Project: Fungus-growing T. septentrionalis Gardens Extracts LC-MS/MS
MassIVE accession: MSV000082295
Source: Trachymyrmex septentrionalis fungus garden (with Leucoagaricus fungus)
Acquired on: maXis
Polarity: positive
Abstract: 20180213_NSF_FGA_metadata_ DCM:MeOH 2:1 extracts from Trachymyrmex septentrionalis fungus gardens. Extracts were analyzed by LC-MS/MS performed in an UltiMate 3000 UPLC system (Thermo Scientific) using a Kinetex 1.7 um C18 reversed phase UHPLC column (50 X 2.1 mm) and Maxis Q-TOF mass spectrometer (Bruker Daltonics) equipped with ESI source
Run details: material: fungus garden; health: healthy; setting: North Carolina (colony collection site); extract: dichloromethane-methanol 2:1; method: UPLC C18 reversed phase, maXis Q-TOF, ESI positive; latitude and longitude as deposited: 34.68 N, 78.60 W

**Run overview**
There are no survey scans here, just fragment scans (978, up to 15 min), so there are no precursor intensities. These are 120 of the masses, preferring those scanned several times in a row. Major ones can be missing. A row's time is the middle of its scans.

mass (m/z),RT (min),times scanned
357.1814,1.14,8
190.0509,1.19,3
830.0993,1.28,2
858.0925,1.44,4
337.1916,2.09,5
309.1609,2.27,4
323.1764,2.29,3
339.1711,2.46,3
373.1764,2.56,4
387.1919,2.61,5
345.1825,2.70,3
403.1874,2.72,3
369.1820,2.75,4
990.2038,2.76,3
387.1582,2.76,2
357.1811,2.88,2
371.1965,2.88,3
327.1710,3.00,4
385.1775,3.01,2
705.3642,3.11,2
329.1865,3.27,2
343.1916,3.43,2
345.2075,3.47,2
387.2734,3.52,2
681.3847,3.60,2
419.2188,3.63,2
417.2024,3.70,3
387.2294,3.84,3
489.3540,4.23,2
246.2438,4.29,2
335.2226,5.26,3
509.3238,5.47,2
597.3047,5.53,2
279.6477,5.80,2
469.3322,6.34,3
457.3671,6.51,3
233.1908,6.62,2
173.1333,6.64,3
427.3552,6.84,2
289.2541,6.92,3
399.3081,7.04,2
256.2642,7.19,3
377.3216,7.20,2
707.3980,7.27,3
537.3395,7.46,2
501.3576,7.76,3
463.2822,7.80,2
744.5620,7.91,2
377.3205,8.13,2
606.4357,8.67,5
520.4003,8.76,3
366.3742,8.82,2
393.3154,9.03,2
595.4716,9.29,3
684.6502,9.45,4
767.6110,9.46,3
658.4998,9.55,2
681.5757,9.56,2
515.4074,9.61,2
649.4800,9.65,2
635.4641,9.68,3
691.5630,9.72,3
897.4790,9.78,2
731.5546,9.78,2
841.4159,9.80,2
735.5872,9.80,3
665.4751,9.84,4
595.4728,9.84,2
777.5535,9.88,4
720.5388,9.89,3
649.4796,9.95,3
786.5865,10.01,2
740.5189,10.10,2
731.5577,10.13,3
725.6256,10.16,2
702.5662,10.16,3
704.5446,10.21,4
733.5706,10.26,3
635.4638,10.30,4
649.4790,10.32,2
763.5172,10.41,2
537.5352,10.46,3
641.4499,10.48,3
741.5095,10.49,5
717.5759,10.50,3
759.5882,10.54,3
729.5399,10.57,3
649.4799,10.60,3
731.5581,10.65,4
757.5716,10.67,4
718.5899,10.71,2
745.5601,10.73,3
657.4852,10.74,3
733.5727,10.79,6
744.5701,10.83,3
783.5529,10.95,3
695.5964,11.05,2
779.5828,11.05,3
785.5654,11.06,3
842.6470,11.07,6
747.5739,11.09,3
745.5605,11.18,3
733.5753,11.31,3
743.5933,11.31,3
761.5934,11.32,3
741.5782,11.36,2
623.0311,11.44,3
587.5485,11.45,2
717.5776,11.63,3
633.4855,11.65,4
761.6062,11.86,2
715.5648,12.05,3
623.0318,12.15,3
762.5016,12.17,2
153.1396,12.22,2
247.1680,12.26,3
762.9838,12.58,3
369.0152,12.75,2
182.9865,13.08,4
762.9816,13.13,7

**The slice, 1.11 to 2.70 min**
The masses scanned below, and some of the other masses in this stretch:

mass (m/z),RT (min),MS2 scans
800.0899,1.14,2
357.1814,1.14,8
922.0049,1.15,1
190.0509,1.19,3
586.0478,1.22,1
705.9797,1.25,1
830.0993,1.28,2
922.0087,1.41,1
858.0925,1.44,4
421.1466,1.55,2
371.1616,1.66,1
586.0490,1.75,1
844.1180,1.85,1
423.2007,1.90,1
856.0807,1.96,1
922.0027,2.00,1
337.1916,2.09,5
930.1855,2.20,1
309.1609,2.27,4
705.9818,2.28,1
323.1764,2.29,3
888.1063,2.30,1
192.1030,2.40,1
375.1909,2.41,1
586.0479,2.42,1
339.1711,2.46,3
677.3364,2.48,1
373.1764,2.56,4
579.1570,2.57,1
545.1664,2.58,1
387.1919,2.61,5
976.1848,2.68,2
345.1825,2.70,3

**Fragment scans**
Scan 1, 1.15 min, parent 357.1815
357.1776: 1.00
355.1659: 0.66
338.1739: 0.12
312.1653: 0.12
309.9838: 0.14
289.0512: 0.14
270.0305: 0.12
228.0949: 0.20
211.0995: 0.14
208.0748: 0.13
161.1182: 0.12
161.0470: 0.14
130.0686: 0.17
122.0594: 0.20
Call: Tentative formulas, best first: C20H25N2O4+, score 0.34. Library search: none.

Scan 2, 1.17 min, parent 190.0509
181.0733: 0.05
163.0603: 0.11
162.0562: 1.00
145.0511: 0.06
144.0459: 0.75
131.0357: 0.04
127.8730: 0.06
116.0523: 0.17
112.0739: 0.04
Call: Losses from the precursor: CO to 162.0562, CH2O2 to 144.0459. No confident formula. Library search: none.

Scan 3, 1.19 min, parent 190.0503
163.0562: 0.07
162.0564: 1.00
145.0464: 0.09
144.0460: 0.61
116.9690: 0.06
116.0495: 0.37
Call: Losses from the precursor: CO to 162.0564, CH2O2 to 144.0460, C2H2O3 to 116.0495. Low-mass fragments fit 116.0495 C8H6N+. No confident formula. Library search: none.

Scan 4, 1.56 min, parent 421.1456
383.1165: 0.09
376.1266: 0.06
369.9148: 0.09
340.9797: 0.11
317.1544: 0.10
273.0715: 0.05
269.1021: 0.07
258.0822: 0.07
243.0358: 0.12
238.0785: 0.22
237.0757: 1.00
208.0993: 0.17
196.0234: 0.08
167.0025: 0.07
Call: Tentative formulas, best first: C16H25N2O11+, score 0.16. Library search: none.

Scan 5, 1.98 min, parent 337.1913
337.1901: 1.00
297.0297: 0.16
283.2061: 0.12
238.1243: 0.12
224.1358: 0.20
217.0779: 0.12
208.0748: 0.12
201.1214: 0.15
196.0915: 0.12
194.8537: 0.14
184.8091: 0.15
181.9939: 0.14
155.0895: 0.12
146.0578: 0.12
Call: Ion formula probably C21H25N2O2+. Some main peaks are unassigned, so the spectrum may be mixed.

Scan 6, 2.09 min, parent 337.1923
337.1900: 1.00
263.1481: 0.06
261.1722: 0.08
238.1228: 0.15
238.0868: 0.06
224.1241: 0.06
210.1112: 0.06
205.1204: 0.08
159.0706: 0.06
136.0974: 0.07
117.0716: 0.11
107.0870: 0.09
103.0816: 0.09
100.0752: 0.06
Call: Ion formula probably C21H25N2O2+. This scan alone may not settle the call.

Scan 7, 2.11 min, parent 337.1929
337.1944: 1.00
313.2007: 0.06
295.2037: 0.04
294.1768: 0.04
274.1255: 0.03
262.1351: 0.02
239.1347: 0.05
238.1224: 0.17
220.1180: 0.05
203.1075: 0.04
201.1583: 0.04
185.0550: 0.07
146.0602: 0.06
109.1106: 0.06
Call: Ion formula probably C21H25N2O2+. This scan alone may not settle the call.

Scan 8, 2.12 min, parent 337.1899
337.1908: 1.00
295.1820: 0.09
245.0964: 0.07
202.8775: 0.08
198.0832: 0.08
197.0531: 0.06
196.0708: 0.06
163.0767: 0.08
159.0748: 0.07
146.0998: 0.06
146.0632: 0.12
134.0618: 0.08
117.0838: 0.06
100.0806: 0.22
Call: Ion formula probably C21H25N2O2+. This scan alone may not settle the call.

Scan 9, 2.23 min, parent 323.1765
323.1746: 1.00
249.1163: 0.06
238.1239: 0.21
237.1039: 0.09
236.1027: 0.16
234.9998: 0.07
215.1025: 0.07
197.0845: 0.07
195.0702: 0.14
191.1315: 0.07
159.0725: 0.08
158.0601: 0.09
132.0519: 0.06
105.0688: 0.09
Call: Ion formula probably C20H23N2O2+. This scan alone may not settle the call.

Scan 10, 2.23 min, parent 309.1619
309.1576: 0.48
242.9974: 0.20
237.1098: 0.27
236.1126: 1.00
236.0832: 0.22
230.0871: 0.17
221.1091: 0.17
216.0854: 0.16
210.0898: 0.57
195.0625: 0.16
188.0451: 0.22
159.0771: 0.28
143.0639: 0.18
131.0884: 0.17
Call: Ion formula probably C19H21N2O2+. This scan alone may not settle the call. Some main peaks are unassigned, so the spectrum may be mixed.

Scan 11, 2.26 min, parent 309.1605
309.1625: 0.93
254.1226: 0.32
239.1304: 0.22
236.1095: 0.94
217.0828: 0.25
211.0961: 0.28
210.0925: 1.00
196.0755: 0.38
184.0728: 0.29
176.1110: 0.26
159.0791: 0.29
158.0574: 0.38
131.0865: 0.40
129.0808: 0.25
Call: Ion formula probably C19H21N2O2+. Some main peaks are unassigned, so the spectrum may be mixed.

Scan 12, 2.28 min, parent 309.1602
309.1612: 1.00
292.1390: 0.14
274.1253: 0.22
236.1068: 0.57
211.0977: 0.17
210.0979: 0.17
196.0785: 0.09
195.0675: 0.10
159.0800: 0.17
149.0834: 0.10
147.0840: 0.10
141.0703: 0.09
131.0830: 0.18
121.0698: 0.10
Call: Likely formula C19H20N2O2 ([M+H]+, ion C19H21N2O2+).

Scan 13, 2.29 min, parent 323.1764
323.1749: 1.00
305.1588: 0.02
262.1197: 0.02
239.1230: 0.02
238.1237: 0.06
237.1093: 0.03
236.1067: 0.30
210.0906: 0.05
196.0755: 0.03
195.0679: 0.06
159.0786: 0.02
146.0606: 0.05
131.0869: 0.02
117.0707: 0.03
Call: Tentative: Gelsemine (C20H22N2O2, [M+H]+), C=CC12CN(C)C3C4COC(CC41)C1(C(=O)Nc4ccccc41)C32, or a close isomer. Belongs to Alkaloids and derivatives / Gelsemium alkaloids.
Assigned peaks:
- 323.1749: C20H23N2O2+ (precursor)
- 238.1237: C16H16NO+ loss of C4H7NO
- 236.1067: C16H14NO+ loss of C4H9NO
- 210.0906: C14H12NO+
- 196.0755: C13H10NO+
- 195.0679: C13H9NO+•
- 146.0606: C9H8NO+
- 131.0869: C10H11+
- 117.0707: C9H9+

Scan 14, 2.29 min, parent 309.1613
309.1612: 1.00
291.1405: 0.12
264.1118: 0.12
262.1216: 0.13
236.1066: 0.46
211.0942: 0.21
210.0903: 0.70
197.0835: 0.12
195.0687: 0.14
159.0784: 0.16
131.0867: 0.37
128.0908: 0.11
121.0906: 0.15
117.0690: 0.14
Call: Likely formula C19H20N2O2 ([M+H]+, ion C19H21N2O2+). This scan alone may not settle the call.
Assigned peaks:
- 309.1612: C19H21N2O2+ (precursor)
- 262.1216: C18H16NO+ loss of CH5NO
- 236.1066: C16H14NO+ loss of C3H7NO
- 210.0903: C14H12NO+ loss of C5H9NO
- 197.0835: C13H11NO+•
- 195.0687: C13H9NO+•
- 131.0867: C10H11+
- 117.0690: C9H9+

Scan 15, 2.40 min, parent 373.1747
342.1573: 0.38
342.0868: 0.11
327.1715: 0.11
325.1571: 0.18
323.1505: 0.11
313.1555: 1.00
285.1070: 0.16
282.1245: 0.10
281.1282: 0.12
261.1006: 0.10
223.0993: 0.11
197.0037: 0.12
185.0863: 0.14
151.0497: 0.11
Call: Likely formula C20H24N2O5 ([M+H]+, ion C20H25N2O5+).
Assigned peaks:
- 342.1573: C19H22N2O4+•
- 327.1715: C19H23N2O3+ loss of CH2O2
- 325.1571: C19H21N2O3+ loss of CH4O2
- 313.1555: C18H21N2O3+ loss of C2H4O2
- 281.1282: C17H17N2O2+ loss of C3H8O3
- 261.1006: C17H13N2O+
- 223.0993: C15H13NO+•
- 151.0497: C7H7N2O2+

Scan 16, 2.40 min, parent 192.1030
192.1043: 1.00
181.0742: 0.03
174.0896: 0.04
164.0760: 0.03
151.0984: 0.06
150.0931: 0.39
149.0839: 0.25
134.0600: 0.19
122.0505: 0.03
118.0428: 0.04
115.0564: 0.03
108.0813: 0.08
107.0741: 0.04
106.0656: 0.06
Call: Losses from the precursor: C2H2O to 150.0931. Low-mass fragments fit 108.0813 C7H10N+, 106.0656 C7H8N+. No confident formula. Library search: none.

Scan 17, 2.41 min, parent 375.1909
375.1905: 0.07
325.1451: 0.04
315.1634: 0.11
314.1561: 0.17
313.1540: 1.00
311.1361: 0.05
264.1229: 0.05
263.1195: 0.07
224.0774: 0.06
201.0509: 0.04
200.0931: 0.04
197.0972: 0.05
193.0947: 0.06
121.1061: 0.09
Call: Likely formula C20H26N2O5 ([M+H]+, ion C20H27N2O5+).
Assigned peaks:
- 375.1905: C20H27N2O5+ (precursor)
- 313.1540: C18H21N2O3+ loss of C2H6O2
- 264.1229: C14H18NO4+
- 263.1195: C17H15N2O+
- 201.0509: C7H9N2O5+
- 200.0931: C9H14NO4+
- 197.0972: C14H13O+

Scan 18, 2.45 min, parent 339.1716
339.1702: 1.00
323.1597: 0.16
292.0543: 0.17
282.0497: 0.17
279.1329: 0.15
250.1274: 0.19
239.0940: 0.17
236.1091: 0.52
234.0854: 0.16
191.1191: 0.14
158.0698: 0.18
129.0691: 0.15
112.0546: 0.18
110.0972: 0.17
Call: Ion formula probably C20H23N2O3+.

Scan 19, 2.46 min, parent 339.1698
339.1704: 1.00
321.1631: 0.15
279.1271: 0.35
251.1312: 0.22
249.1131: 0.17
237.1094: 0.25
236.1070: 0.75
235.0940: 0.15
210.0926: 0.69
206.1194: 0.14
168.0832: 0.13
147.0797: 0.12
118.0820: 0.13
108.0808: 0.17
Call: Likely formula C20H22N2O3 ([M+H]+, ion C20H23N2O3+).
Assigned peaks:
- 339.1704: C20H23N2O3+ (precursor)
- 279.1271: C18H17NO2+•
- 251.1312: C17H17NO+•
- 249.1131: C17H15NO+•
- 236.1070: C16H14NO+
- 210.0926: C14H12NO+
- 206.1194: C12H16NO2+
- 147.0797: C10H11O+
- 108.0808: C7H10N+

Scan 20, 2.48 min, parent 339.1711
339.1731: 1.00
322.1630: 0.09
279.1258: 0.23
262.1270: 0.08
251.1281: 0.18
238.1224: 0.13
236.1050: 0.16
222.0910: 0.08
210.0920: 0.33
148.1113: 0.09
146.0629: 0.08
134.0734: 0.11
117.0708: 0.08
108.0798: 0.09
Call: Likely formula C20H22N2O3 ([M+H]+, ion C20H23N2O3+).
Assigned peaks:
- 339.1731: C20H23N2O3+ (precursor)
- 279.1258: C18H17NO2+•
- 238.1224: C16H16NO+
- 222.0910: C15H12NO+
- 210.0920: C14H12NO+
- 148.1113: C10H14N+
- 134.0734: C9H10O+•
- 117.0708: C9H9+
- 108.0798: C7H10N+

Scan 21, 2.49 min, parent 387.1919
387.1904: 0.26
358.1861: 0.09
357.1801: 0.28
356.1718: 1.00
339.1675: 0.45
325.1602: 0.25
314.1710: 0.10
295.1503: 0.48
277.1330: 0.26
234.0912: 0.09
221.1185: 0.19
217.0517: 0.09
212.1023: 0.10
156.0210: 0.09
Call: Likely formula C21H26N2O5 ([M+H]+, ion C21H27N2O5+). Class: Gelsemium alkaloids.
Assigned peaks:
- 387.1904: C21H27N2O5+ (precursor)
- 357.1801: C20H25N2O4+ loss of CH2O
- 356.1718: C20H24N2O4+•
- 277.1330: C18H17N2O+
- 221.1185: C13H17O3+

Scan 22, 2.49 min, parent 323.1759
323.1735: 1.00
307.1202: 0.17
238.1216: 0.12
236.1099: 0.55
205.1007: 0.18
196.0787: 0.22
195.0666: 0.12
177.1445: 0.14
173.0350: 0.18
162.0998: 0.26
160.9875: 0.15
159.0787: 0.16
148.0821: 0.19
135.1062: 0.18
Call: Ion formula probably C20H23N2O2+. This scan alone may not settle the call. Some main peaks are unassigned, so the spectrum may be mixed.

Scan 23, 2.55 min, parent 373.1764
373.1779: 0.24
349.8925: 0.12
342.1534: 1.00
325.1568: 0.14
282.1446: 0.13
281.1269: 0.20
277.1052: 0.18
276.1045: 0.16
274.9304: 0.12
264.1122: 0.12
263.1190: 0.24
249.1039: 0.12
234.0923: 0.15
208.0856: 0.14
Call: Ion formula probably C20H25N2O5+. This scan alone may not settle the call.

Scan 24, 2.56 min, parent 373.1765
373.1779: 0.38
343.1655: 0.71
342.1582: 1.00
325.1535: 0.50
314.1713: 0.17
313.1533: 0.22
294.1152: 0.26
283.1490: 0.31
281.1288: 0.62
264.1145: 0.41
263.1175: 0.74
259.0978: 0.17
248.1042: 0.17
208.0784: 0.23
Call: Ion formula probably C20H25N2O5+.
Assigned peaks:
- 373.1779: C20H25N2O5+ (precursor)
- 343.1655: C19H23N2O4+ loss of CH2O
- 342.1582: C19H22N2O4+•
- 325.1535: C19H21N2O3+ loss of CH4O2
- 313.1533: C18H21N2O3+ loss of C2H4O2
- 281.1288: C17H17N2O2+ loss of C3H8O3
- 264.1145: C18H16O2+•
- 263.1175: C17H15N2O+
- 259.0978: C15H15O4+
- 248.1042: C14H16O4+•

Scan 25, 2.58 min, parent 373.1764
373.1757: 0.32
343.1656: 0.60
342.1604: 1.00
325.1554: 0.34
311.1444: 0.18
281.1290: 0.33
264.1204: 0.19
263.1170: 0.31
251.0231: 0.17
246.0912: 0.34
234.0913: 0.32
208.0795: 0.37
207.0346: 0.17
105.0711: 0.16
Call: Likely formula C20H24N2O5 ([M+H]+, ion C20H25N2O5+).
Assigned peaks:
- 373.1757: C20H25N2O5+ (precursor)
- 343.1656: C19H23N2O4+ loss of CH2O
- 342.1604: C19H22N2O4+•
- 325.1554: C19H21N2O3+ loss of CH4O2
- 281.1290: C17H17N2O2+ loss of C3H8O3
- 263.1170: C17H15N2O+
- 246.0912: C17H12NO+
- 105.0711: C8H9+

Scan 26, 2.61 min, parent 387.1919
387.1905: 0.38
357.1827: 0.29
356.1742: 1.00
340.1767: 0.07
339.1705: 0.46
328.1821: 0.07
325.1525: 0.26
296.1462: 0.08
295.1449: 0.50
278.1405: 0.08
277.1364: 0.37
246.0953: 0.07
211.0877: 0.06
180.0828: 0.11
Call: Likely formula C21H26N2O5 ([M+H]+, ion C21H27N2O5+). Class: Gelsemium alkaloids.
Assigned peaks:
- 387.1905: C21H27N2O5+ (precursor)
- 357.1827: C20H25N2O4+ loss of CH2O
- 356.1742: C20H24N2O4+•
- 339.1705: C20H23N2O3+ loss of CH4O2
- 325.1525: C19H21N2O3+ loss of C2H6O2
- 295.1449: C18H19N2O2+ loss of C3H8O3
- 211.0877: C13H11N2O+

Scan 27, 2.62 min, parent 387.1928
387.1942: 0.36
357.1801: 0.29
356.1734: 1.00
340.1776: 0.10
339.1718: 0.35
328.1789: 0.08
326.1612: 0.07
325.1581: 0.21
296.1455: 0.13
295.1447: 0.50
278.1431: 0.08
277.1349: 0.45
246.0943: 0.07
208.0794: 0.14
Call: Likely formula C21H26N2O5 ([M+H]+, ion C21H27N2O5+).
Assigned peaks:
- 387.1942: C21H27N2O5+ (precursor)
- 357.1801: C20H25N2O4+ loss of CH2O
- 356.1734: C20H24N2O4+•
- 339.1718: C20H23N2O3+ loss of CH4O2
- 295.1447: C18H19N2O2+ loss of C3H8O3
- 277.1349: C18H17N2O+

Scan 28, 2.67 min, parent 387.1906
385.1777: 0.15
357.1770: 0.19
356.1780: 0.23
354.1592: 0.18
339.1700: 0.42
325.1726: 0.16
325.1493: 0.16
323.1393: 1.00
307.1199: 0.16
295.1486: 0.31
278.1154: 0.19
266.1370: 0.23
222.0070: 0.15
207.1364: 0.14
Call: Ion formula probably C21H27N2O5+.
Assigned peaks:
- 354.1592: C20H22N2O4+•
- 339.1700: C20H23N2O3+ loss of CH4O2
- 323.1393: C19H19N2O3+
- 307.1199: C19H17NO3+•
- 278.1154: C15H18O5+•
- 266.1370: C14H20NO4+

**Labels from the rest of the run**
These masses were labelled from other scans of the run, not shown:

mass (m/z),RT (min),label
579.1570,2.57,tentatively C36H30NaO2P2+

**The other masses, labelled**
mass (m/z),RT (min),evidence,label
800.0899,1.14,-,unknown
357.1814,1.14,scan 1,unknown
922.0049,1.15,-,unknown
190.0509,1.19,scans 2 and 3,unknown
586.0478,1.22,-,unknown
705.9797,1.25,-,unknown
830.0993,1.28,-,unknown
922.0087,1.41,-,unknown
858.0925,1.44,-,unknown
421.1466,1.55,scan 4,unknown
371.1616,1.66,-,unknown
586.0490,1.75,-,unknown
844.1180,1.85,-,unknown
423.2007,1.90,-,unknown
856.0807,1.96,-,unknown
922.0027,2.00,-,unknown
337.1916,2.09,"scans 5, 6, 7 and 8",tentatively C21H25N2O2+ (the spectrum may be mixed)
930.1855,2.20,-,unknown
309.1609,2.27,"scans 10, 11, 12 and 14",probably C19H20N2O2 [M+H]+
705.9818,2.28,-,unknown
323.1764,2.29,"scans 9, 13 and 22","tentatively Gelsemine or an isomer, C20H22N2O2 [M+H]+"
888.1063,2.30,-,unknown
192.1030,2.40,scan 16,unknown
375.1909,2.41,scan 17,probably C20H26N2O5 [M+H]+
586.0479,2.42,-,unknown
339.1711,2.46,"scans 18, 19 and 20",probably C20H22N2O3 [M+H]+
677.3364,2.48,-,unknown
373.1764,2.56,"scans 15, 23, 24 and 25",probably C20H24N2O5 [M+H]+
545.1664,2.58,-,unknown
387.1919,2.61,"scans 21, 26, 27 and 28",probably C21H26N2O5 [M+H]+
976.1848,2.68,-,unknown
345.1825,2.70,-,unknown